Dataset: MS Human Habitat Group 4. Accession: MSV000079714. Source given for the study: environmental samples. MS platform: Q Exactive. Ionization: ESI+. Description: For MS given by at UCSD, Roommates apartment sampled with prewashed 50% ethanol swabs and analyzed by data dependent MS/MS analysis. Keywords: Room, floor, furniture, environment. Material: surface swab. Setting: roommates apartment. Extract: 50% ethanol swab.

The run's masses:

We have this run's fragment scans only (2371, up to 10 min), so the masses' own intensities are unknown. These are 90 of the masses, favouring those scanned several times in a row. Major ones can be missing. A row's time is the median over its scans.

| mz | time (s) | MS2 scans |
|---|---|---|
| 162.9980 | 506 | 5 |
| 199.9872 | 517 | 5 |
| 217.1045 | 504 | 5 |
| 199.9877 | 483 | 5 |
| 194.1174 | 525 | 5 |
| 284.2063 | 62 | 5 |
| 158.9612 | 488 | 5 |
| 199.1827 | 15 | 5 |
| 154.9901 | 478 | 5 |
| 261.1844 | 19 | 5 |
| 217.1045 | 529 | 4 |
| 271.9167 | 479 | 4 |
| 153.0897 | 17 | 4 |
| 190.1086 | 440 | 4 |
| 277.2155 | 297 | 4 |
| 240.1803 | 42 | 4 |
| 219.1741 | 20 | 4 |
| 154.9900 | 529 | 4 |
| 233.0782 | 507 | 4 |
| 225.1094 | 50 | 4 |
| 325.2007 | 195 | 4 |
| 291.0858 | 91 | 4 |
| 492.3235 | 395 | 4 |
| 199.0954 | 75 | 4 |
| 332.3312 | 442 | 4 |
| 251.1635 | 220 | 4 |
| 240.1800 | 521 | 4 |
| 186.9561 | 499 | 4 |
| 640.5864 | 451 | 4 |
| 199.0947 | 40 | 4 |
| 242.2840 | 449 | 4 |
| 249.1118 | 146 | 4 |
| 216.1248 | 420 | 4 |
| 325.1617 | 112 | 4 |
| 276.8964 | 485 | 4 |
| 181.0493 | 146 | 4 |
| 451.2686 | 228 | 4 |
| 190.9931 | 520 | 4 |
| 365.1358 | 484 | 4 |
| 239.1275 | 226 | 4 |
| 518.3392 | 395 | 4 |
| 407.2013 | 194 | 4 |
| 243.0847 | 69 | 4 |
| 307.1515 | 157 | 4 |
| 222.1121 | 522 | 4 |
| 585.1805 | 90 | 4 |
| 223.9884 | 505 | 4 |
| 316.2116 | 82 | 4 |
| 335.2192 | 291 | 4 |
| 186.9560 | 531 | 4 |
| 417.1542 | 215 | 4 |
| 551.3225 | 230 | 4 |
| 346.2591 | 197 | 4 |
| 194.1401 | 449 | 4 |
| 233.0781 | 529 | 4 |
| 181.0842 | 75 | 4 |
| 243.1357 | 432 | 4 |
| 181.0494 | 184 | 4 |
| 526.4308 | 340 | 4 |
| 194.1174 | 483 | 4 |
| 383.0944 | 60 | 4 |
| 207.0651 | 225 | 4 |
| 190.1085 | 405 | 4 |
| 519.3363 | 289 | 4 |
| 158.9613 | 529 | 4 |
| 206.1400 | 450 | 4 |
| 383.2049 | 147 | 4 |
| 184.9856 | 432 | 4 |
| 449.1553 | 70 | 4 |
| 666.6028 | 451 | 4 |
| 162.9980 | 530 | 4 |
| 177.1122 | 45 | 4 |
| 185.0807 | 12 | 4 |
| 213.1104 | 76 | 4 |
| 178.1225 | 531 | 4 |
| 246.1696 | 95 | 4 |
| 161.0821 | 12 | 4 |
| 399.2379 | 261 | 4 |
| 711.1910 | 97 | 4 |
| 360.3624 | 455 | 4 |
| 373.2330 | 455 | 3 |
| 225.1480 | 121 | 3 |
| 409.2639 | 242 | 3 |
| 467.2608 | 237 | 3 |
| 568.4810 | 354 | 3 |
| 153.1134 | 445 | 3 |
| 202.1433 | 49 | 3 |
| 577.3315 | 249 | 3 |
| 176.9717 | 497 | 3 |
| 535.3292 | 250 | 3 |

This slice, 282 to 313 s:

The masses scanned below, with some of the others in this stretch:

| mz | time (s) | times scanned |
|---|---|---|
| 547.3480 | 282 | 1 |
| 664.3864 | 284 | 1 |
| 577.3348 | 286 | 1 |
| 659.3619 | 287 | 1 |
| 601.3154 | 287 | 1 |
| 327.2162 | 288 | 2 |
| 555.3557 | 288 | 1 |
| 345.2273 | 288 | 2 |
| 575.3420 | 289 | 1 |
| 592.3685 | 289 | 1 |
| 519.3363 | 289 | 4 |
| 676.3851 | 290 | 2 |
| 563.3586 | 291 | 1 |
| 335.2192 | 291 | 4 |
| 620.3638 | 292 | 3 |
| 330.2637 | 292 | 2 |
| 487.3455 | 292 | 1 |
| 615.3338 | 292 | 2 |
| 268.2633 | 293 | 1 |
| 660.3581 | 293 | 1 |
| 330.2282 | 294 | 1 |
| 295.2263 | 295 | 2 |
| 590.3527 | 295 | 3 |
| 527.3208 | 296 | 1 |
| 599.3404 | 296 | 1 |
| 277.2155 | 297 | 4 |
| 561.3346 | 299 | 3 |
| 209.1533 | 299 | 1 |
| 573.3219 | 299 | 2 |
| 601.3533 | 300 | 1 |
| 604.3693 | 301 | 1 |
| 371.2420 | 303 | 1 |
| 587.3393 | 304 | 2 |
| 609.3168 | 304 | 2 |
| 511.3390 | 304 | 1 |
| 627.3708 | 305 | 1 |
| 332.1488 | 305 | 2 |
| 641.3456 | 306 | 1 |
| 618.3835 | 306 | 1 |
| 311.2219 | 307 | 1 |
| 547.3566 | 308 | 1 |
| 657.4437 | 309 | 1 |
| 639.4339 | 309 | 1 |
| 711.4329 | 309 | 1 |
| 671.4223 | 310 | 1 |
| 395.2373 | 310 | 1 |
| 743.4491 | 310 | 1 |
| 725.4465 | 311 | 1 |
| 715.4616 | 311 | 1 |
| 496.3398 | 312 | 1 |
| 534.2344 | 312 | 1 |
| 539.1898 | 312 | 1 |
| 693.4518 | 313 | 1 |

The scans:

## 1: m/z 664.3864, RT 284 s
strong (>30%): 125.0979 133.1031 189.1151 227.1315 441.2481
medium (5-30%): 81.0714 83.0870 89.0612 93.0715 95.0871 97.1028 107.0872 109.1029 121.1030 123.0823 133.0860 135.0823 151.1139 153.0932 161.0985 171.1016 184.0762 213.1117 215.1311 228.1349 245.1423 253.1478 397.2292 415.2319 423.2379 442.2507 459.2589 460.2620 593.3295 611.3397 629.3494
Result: Composition C32H58NO13+; not identified further.

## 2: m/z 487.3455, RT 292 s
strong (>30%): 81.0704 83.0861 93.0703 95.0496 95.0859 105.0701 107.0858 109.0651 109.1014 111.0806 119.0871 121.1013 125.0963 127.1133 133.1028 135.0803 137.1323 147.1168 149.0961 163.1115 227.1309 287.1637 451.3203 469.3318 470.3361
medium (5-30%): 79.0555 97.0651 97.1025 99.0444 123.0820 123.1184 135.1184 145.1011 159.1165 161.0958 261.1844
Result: Low-mass fragments fit 159.1165 C12H15+, 149.0961 C10H13O+, 147.1168 C11H15+, 145.1011 C11H13+, 137.1323 C10H17+, 111.0806 C7H11O+, 109.1014 C8H13+, 109.0651 C7H9O+, 107.0858 C8H11+, 105.0701 C8H9+, 99.0444 C5H7O2+, 97.0651 C6H9O+, 95.0859 C7H11+, 95.0496 C6H7O+, 93.0703 C7H9+, 83.0861 C6H11+, 81.0704 C6H9+. Formula: undetermined. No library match.

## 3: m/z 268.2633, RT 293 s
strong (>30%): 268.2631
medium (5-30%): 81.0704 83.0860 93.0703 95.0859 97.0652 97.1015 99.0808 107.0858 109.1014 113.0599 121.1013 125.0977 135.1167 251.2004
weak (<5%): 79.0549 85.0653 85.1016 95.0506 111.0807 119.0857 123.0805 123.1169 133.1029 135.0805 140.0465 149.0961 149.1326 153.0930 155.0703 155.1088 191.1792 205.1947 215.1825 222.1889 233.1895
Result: Composition C17H34NO+; not identified further. A better scan would help confirm this.
Peaks: m/z 79.0549 C6H7+; m/z 81.0704 C6H9+ (loss of C11H25NO); m/z 83.0860 C6H11+ (loss of C11H23NO); m/z 85.0653 C5H9O+ (loss of C12H25N); m/z 85.1016 C6H13+ (loss of C11H21NO); m/z 93.0703 C7H9+; m/z 95.0859 C7H11+ (loss of C10H23NO); m/z 97.0652 C6H9O+ (loss of C11H25N); m/z 97.1015 C7H13+ (loss of C10H21NO); m/z 99.0808 C6H11O+ (loss of C11H23N); m/z 107.0858 C8H11+; m/z 109.1014 C8H13+ (loss of C9H21NO); m/z 111.0807 C7H11O+ (loss of C10H23N); m/z 119.0857 C9H11+; m/z 123.1169 C9H15+ (loss of C8H19NO); m/z 135.1167 C10H15+; m/z 191.1792 C14H23+; m/z 205.1947 C15H25+; m/z 268.2631 C17H34NO+ precursor

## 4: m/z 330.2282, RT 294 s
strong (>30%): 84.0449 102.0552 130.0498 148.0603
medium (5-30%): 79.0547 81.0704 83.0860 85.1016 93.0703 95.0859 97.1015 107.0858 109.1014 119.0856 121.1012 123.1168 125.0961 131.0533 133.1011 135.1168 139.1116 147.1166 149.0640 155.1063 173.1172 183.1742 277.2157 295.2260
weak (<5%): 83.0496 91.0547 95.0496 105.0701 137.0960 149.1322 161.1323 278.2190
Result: Likely glutamate dodecanoic acid, CCCCCCCCCCCC(=O)NC(CCC(=O)O)C(=O)O or a close isomer (C17H31NO5, [M+H]+). Class: Carboxylic acids and derivatives.
Peaks: m/z 79.0547 C6H7+; m/z 81.0704 C6H9+; m/z 83.0860 C6H11+; m/z 84.0449 C4H6NO+; m/z 85.1016 C6H13+; m/z 91.0547 C7H7+; m/z 93.0703 C7H9+; m/z 95.0859 C7H11+; m/z 97.1015 C7H13+; m/z 102.0552 C4H8NO2+; m/z 105.0701 C8H9+; m/z 107.0858 C8H11+; m/z 109.1014 C8H13+; m/z 119.0856 C9H11+; m/z 123.1168 C9H15+; m/z 130.0498 C5H8NO3+; m/z 133.1011 C10H13+; m/z 135.1168 C10H15+ (loss of C7H17NO5); m/z 137.0960 C9H13O+ (loss of C8H19NO4); m/z 139.1116 C9H15O+ (loss of C8H17NO4); m/z 147.1166 C11H15+; m/z 148.0603 C5H10NO4+ (loss of C12H22O); m/z 149.1322 C11H17+ (loss of C6H15NO5); m/z 155.1063 C9H15O2+ (loss of C8H17NO3); m/z 161.1323 C12H17+; m/z 173.1172 C9H17O3+ (loss of C8H15NO2); m/z 183.1742 C12H23O+ (loss of C5H9NO4)

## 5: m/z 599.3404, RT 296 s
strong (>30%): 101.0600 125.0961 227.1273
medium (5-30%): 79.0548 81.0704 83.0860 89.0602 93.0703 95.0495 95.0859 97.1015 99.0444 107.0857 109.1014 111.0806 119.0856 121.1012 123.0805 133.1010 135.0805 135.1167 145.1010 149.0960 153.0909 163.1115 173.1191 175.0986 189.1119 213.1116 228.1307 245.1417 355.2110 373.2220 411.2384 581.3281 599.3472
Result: Ranked ion formulas (unconfirmed): C31H51O11+ 0.68. The first would be C31H50O11 as [M+H]+. Assuming C31H51O11+: fragment formulas: 411.2384 C22H35O7+, 373.2220 C19H33O7+, 355.2110 C19H31O6+, 227.1273 C12H19O4+, 213.1116 C11H17O4+, 189.1119 C9H17O4+, 163.1115 C11H15O+, 153.0909 C9H13O2+, 149.0960 C10H13O+, 145.1010 C11H13+, 135.1167 C10H15+, 133.1010 C10H13+, 119.0856 C9H11+, 111.0806 C7H11O+, 109.1014 C8H13+, 107.0857 C8H11+, 101.0600 C5H9O2+, 99.0444 C5H7O2+, 97.1015 C7H13+, 95.0859 C7H11+, 95.0495 C6H7O+, 93.0703 C7H9+, 89.0602 C4H9O2+, 83.0860 C6H11+, 81.0704 C6H9+, 79.0548 C6H7+. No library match.

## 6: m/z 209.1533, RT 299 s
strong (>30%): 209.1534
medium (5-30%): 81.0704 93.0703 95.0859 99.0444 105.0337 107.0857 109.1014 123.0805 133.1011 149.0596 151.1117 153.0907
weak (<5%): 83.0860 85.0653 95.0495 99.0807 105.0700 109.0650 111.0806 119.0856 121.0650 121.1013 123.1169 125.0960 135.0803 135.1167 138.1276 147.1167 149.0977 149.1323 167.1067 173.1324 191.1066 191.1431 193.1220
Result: Ion C13H21O2+, likely [M+H]+ of C13H20O2; structure open.
Peaks: m/z 81.0704 C6H9+ (loss of C7H12O2); m/z 83.0860 C6H11+ (loss of C7H10O2); m/z 85.0653 C5H9O+ (loss of C8H12O); m/z 93.0703 C7H9+ (loss of C6H12O2); m/z 95.0495 C6H7O+ (loss of C7H14O); m/z 95.0859 C7H11+ (loss of C6H10O2); m/z 99.0444 C5H7O2+ (loss of C8H14); m/z 99.0807 C6H11O+ (loss of C7H10O); m/z 105.0337 C7H5O+; m/z 105.0700 C8H9+ (loss of C5H12O2); m/z 107.0857 C8H11+ (loss of C5H10O2); m/z 109.0650 C7H9O+ (loss of C6H12O); m/z 109.1014 C8H13+ (loss of C5H8O2); m/z 111.0806 C7H11O+ (loss of C6H10O); m/z 119.0856 C9H11+ (loss of C4H10O2); m/z 121.0650 C8H9O+ (loss of C5H12O); m/z 123.1169 C9H15+ (loss of C4H6O2); m/z 133.1011 C10H13+ (loss of C3H8O2); m/z 135.1167 C10H15+ (loss of C3H6O2); m/z 147.1167 C11H15+ (loss of C2H6O2); m/z 149.1323 C11H17+ (loss of C2H4O2); m/z 151.1117 C10H15O+ (loss of C3H6O); m/z 153.0907 C9H13O2+ (loss of C4H8); m/z 167.1067 C10H15O2+ (loss of C3H6); m/z 173.1324 C13H17+ (loss of 2 H2O); m/z 191.1431 C13H19O+ (loss of H2O); m/z 193.1220 C12H17O2+ (loss of CH4); m/z 209.1534 C13H21O2+ precursor

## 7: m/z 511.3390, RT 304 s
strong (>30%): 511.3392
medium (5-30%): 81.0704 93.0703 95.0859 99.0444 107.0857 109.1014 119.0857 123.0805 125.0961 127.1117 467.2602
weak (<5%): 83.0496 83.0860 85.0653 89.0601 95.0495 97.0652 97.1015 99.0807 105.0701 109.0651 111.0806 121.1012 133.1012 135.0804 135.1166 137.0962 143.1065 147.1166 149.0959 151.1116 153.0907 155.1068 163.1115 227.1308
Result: Best ion formula, uncertain: C30H48NaO5+.
Peaks: m/z 81.0704 C6H9+; m/z 83.0496 C5H7O+; m/z 83.0860 C6H11+; m/z 85.0653 C5H9O+; m/z 93.0703 C7H9+; m/z 95.0495 C6H7O+; m/z 95.0859 C7H11+; m/z 97.0652 C6H9O+; m/z 97.1015 C7H13+; m/z 99.0444 C5H7O2+; m/z 99.0807 C6H11O+; m/z 105.0701 C8H9+; m/z 107.0857 C8H11+; m/z 109.0651 C7H9O+; m/z 109.1014 C8H13+; m/z 111.0806 C7H11O+; m/z 119.0857 C9H11+; m/z 127.1117 C8H15O+; m/z 133.1012 C10H13+; m/z 135.1166 C10H15+; m/z 137.0962 C9H13O+; m/z 143.1065 C8H15O2+; m/z 147.1166 C11H15+; m/z 149.0959 C10H13O+; m/z 151.1116 C10H15O+; m/z 153.0907 C9H13O2+; m/z 155.1068 C9H15O2+; m/z 163.1115 C11H15O+; m/z 511.3392 C30H48NaO5+ precursor

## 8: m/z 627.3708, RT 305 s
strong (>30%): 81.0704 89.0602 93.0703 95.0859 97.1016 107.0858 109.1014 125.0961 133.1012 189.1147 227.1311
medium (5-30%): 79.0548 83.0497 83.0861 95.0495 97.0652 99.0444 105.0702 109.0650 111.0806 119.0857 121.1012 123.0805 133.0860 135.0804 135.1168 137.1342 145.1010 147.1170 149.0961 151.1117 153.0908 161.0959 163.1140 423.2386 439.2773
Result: Low-mass fragments fit 151.1117 C10H15O+, 149.0961 C10H13O+, 147.1170 C11H15+, 145.1010 C11H13+, 135.1168 C10H15+, 133.1012 C10H13+, 133.0860 C6H13O3+, 119.0857 C9H11+, 111.0806 C7H11O+, 109.1014 C8H13+, 109.0650 C7H9O+, 107.0858 C8H11+, 105.0702 C8H9+, 99.0444 C5H7O2+, 97.1016 C7H13+, 97.0652 C6H9O+, 95.0859 C7H11+, 95.0495 C6H7O+, 93.0703 C7H9+, 89.0602 C4H9O2+, 83.0861 C6H11+, 83.0497 C5H7O+, 81.0704 C6H9+, 79.0548 C6H7+. Often a marker: 133.0860 (polyethylene glycol unit), 89.0602 (polyethylene glycol unit); isomers are possible. Formula: undetermined. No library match.

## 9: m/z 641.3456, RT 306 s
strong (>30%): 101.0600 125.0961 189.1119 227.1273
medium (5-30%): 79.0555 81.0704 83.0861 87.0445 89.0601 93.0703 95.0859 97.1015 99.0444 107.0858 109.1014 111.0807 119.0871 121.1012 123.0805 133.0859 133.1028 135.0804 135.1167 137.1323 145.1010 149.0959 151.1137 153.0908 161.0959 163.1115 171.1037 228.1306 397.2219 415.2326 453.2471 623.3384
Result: Low-mass fragments fit 149.0959 C10H13O+, 145.1010 C11H13+, 137.1323 C10H17+, 135.1167 C10H15+, 133.0859 C6H13O3+, 111.0807 C7H11O+, 109.1014 C8H13+, 107.0858 C8H11+, 101.0600 C5H9O2+, 99.0444 C5H7O2+, 97.1015 C7H13+, 95.0859 C7H11+, 93.0703 C7H9+, 89.0601 C4H9O2+, 87.0445 C4H7O2+, 83.0861 C6H11+, 81.0704 C6H9+. Often a marker: 89.0601 (polyethylene glycol unit); isomers are possible. Formula: undetermined. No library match.

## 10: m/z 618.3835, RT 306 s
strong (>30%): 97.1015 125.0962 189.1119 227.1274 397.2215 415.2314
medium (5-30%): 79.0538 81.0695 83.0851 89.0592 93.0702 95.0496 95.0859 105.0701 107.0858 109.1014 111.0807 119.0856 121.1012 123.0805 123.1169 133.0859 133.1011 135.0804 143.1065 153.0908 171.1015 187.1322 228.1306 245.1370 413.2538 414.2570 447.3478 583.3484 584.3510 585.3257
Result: Best ion formula, uncertain: C31H56NO11+.
Peaks: m/z 79.0538 C6H7+; m/z 81.0695 C6H9+; m/z 83.0851 C6H11+; m/z 89.0592 C4H9O2+; m/z 93.0702 C7H9+; m/z 95.0496 C6H7O+; m/z 95.0859 C7H11+; m/z 97.1015 C7H13+; m/z 105.0701 C8H9+; m/z 107.0858 C8H11+; m/z 109.1014 C8H13+; m/z 111.0807 C7H11O+; m/z 119.0856 C9H11+; m/z 123.1169 C9H15+; m/z 133.0859 C6H13O3+; m/z 133.1011 C10H13+; m/z 143.1065 C8H15O2+; m/z 153.0908 C9H13O2+; m/z 171.1015 C9H15O3+; m/z 187.1322 C10H19O3+; m/z 189.1119 C9H17O4+; m/z 227.1274 C12H19O4+; m/z 397.2215 C21H33O7+; m/z 413.2538 C22H37O7+; m/z 415.2314 C21H35O8+; m/z 447.3478 C28H47O4+ (loss of C3H9NO7); m/z 583.3484 C31H51O10+ (loss of H2O + NH3)

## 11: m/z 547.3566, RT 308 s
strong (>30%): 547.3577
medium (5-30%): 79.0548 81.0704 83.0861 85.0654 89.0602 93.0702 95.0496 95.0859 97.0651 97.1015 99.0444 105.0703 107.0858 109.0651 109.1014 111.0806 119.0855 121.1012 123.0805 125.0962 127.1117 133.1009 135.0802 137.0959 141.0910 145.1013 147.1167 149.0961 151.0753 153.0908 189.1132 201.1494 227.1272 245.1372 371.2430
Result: Low-mass fragments fit 149.0961 C10H13O+, 147.1167 C11H15+, 145.1013 C11H13+, 141.0910 C8H13O2+, 137.0959 C9H13O+, 133.1009 C10H13+, 127.1117 C8H15O+, 119.0855 C9H11+, 111.0806 C7H11O+, 109.1014 C8H13+, 109.0651 C7H9O+, 107.0858 C8H11+, 105.0703 C8H9+, 99.0444 C5H7O2+, 97.1015 C7H13+, 97.0651 C6H9O+, 95.0859 C7H11+, 95.0496 C6H7O+, 93.0702 C7H9+, 89.0602 C4H9O2+, 85.0654 C5H9O+, 83.0861 C6H11+, 81.0704 C6H9+, 79.0548 C6H7+. Often a marker: 89.0602 (polyethylene glycol unit); isomers are possible. Formula: undetermined. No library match.

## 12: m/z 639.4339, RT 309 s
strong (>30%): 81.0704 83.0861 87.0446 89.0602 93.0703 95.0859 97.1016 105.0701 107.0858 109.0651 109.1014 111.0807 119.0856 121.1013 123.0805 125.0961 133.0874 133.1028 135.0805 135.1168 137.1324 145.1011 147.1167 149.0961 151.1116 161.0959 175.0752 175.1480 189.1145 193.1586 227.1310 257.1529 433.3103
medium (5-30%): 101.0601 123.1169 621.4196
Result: Low-mass fragments fit 151.1116 C10H15O+, 149.0961 C10H13O+, 147.1167 C11H15+, 145.1011 C11H13+, 137.1324 C10H17+, 135.1168 C10H15+, 123.1169 C9H15+, 119.0856 C9H11+, 111.0807 C7H11O+, 109.1014 C8H13+, 109.0651 C7H9O+, 107.0858 C8H11+, 105.0701 C8H9+, 101.0601 C5H9O2+, 97.1016 C7H13+, 95.0859 C7H11+, 93.0703 C7H9+, 89.0602 C4H9O2+, 87.0446 C4H7O2+, 83.0861 C6H11+, 81.0704 C6H9+. Often a marker: 89.0602 (polyethylene glycol unit); isomers are possible. Ranked ion formulas (unconfirmed): C31H64N2O9P+ 0.42. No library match.

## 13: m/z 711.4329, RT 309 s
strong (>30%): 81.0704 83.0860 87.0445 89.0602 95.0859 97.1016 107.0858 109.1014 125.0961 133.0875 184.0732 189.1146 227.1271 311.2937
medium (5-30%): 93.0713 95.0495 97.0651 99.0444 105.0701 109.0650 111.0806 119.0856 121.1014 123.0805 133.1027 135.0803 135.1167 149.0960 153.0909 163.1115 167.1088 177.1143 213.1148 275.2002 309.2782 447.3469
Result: Low-mass fragments fit 149.0960 C10H13O+, 135.1167 C10H15+, 119.0856 C9H11+, 111.0806 C7H11O+, 109.1014 C8H13+, 109.0650 C7H9O+, 107.0858 C8H11+, 105.0701 C8H9+, 99.0444 C5H7O2+, 97.1016 C7H13+, 97.0651 C6H9O+, 95.0859 C7H11+, 95.0495 C6H7O+, 89.0602 C4H9O2+, 87.0445 C4H7O2+, 83.0860 C6H11+, 81.0704 C6H9+. Often a marker: 89.0602 (polyethylene glycol unit); isomers are possible. Formula: undetermined. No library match.

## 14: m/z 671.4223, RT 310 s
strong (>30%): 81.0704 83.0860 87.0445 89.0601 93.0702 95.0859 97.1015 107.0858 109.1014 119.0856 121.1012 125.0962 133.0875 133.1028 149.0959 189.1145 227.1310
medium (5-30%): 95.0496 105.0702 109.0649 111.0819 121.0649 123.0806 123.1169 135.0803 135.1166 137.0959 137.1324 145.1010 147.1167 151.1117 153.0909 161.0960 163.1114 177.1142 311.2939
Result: Low-mass fragments fit 151.1117 C10H15O+, 149.0959 C10H13O+, 147.1167 C11H15+, 145.1010 C11H13+, 137.1324 C10H17+, 137.0959 C9H13O+, 135.1166 C10H15+, 123.1169 C9H15+, 121.0649 C8H9O+, 119.0856 C9H11+, 109.1014 C8H13+, 109.0649 C7H9O+, 107.0858 C8H11+, 105.0702 C8H9+, 97.1015 C7H13+, 95.0859 C7H11+, 95.0496 C6H7O+, 93.0702 C7H9+, 89.0601 C4H9O2+, 87.0445 C4H7O2+, 83.0860 C6H11+, 81.0704 C6H9+. Often a marker: 89.0601 (polyethylene glycol unit); isomers are possible. Formula: undetermined. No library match.

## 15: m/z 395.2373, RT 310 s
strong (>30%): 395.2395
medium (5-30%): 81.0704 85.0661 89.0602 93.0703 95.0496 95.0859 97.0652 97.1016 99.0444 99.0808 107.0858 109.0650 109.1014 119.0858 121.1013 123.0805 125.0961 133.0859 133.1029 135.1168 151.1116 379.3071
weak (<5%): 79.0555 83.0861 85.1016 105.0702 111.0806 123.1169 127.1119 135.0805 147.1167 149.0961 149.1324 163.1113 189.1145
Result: Low-mass fragments fit 151.1116 C10H15O+, 149.1324 C11H17+, 149.0961 C10H13O+, 147.1167 C11H15+, 135.1168 C10H15+, 133.0859 C6H13O3+, 127.1119 C8H15O+, 123.1169 C9H15+, 119.0858 C9H11+, 111.0806 C7H11O+, 109.1014 C8H13+, 109.0650 C7H9O+, 107.0858 C8H11+, 105.0702 C8H9+, 99.0808 C6H11O+, 99.0444 C5H7O2+, 97.1016 C7H13+, 97.0652 C6H9O+, 95.0859 C7H11+, 95.0496 C6H7O+, 93.0703 C7H9+, 89.0602 C4H9O2+, 85.1016 C6H13+, 83.0861 C6H11+, 81.0704 C6H9+. Often a marker: 133.0859 (polyethylene glycol unit), 89.0602 (polyethylene glycol unit); isomers are possible. Ranked ion formulas (unconfirmed): C17H35N2O8+ 0.10. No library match.

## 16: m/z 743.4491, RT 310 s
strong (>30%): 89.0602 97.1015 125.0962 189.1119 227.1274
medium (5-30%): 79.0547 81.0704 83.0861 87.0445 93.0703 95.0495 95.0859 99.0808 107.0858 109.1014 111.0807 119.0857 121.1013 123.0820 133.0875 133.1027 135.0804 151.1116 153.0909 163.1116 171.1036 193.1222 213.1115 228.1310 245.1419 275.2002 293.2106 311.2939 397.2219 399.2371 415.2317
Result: Low-mass fragments fit 163.1116 C11H15O+, 151.1116 C10H15O+, 119.0857 C9H11+, 111.0807 C7H11O+, 109.1014 C8H13+, 107.0858 C8H11+, 99.0808 C6H11O+, 97.1015 C7H13+, 95.0859 C7H11+, 95.0495 C6H7O+, 93.0703 C7H9+, 89.0602 C4H9O2+, 87.0445 C4H7O2+, 83.0861 C6H11+, 81.0704 C6H9+, 79.0547 C6H7+. Often a marker: 89.0602 (polyethylene glycol unit); isomers are possible. Formula: undetermined. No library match.

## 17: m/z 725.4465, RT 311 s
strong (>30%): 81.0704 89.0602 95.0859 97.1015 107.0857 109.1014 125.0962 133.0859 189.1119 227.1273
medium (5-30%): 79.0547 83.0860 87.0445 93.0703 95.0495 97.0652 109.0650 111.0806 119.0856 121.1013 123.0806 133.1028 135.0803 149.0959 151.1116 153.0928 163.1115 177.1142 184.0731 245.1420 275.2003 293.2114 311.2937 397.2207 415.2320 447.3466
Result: Best ion formula, uncertain: C34H70KO13+. Another ion of the same compound would help confirm this.
Peaks: m/z 79.0547 C6H7+; m/z 81.0704 C6H9+; m/z 83.0860 C6H11+; m/z 87.0445 C4H7O2+; m/z 89.0602 C4H9O2+; m/z 93.0703 C7H9+; m/z 95.0495 C6H7O+; m/z 95.0859 C7H11+; m/z 97.0652 C6H9O+; m/z 97.1015 C7H13+; m/z 107.0857 C8H11+; m/z 109.0650 C7H9O+; m/z 109.1014 C8H13+; m/z 111.0806 C7H11O+; m/z 119.0856 C9H11+; m/z 133.0859 C6H13O3+; m/z 149.0959 C10H13O+; m/z 151.1116 C10H15O+; m/z 163.1115 C11H15O+; m/z 189.1119 C9H17O4+; m/z 227.1273 C12H19O4+; m/z 275.2003 C18H27O2+; m/z 293.2114 C18H29O3+; m/z 311.2937 C20H39O2+; m/z 397.2207 C21H33O7+

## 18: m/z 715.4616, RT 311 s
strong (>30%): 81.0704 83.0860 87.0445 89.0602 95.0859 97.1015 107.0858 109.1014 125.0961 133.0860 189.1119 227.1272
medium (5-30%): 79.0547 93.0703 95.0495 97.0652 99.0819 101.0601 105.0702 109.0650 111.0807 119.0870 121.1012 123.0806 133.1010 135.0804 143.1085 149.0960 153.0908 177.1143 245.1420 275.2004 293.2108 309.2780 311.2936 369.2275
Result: Ranked ion formulas (unconfirmed): C38H67O12+ 0.66. The first would be C38H66O12 as [M+H]+. Assuming C38H67O12+: assigned product ions: 369.2275 C20H33O6+, 311.2936 C20H39O2+, 309.2780 C20H37O2+, 293.2108 C18H29O3+, 275.2004 C18H27O2+, 227.1272 C12H19O4+, 189.1119 C9H17O4+, 153.0908 C9H13O2+, 149.0960 C10H13O+, 133.1010 C10H13+, 133.0860 C6H13O3+, 111.0807 C7H11O+, 109.1014 C8H13+, 109.0650 C7H9O+, 107.0858 C8H11+, 105.0702 C8H9+, 101.0601 C5H9O2+, 97.1015 C7H13+, 97.0652 C6H9O+, 95.0859 C7H11+, 95.0495 C6H7O+, 93.0703 C7H9+, 89.0602 C4H9O2+, 87.0445 C4H7O2+, 83.0860 C6H11+, 81.0704 C6H9+, 79.0547 C6H7+. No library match.

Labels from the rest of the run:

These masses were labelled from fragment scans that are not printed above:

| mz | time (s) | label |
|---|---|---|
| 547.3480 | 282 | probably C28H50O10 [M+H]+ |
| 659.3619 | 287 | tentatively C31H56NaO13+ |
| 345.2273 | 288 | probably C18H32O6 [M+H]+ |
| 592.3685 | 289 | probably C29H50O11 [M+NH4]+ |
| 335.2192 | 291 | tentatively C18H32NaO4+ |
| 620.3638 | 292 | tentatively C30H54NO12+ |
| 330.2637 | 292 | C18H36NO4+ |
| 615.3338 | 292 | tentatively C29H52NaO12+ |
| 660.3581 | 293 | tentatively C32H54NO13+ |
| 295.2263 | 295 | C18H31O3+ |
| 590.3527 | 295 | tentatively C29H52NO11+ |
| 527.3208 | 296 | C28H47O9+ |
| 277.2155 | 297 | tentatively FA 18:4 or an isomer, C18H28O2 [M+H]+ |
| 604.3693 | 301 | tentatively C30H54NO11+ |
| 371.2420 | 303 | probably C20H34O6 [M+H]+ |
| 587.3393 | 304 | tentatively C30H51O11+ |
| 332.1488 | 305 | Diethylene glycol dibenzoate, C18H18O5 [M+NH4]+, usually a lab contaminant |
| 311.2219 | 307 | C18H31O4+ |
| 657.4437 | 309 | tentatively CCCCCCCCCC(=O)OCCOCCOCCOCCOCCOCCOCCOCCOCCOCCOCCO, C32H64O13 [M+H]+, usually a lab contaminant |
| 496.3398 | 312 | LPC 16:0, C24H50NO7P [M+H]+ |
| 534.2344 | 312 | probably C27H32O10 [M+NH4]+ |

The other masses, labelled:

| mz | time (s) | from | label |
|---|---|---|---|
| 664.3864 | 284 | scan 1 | probably C32H58NO13+ |
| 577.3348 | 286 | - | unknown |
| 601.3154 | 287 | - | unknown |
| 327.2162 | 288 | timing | probably [M+H-H2O]+ of the molecule that gives 345.2273 (C18H32O6) |
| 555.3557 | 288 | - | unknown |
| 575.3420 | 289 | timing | probably [M+H]+ of the molecule that gives 592.3685 (C29H50O11) |
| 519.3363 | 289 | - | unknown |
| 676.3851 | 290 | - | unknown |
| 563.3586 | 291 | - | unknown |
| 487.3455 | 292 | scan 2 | unknown |
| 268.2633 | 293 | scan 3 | probably C17H34NO+ |
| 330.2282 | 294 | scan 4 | likely glutamate dodecanoic acid or an isomer, C17H31NO5 [M+H]+ |
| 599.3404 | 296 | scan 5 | unknown |
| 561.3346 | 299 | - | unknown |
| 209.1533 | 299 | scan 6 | probably C13H20O2 [M+H]+ |
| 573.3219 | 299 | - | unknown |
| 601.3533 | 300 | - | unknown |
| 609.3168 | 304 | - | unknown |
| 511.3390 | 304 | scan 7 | tentatively C30H48NaO5+ |
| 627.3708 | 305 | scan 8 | unknown |
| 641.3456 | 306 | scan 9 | unknown |
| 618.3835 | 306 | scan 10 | tentatively C31H56NO11+ |
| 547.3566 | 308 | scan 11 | unknown |
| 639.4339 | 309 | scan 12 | unknown |
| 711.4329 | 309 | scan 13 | unknown |
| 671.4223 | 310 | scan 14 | unknown |
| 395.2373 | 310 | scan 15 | unknown |
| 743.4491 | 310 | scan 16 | unknown |
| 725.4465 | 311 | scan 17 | tentatively C34H70KO13+ |
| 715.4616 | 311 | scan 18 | unknown |
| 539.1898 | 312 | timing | probably [M+Na]+ of the molecule that gives 534.2344 (C27H32O10) |
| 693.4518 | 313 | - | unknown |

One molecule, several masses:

- At 288 s, 2 masses probably come from one molecule, C18H32O6: 345.2273 [M+H]+ and 327.2162 [M+H-H2O]+.
- At 289 s, 2 masses probably come from one molecule, C29H50O11: 592.3685 [M+NH4]+ and 575.3420 [M+H]+.
- At 312 s, 2 masses probably come from one molecule, C27H32O10: 534.2344 [M+NH4]+ and 539.1898 [M+Na]+.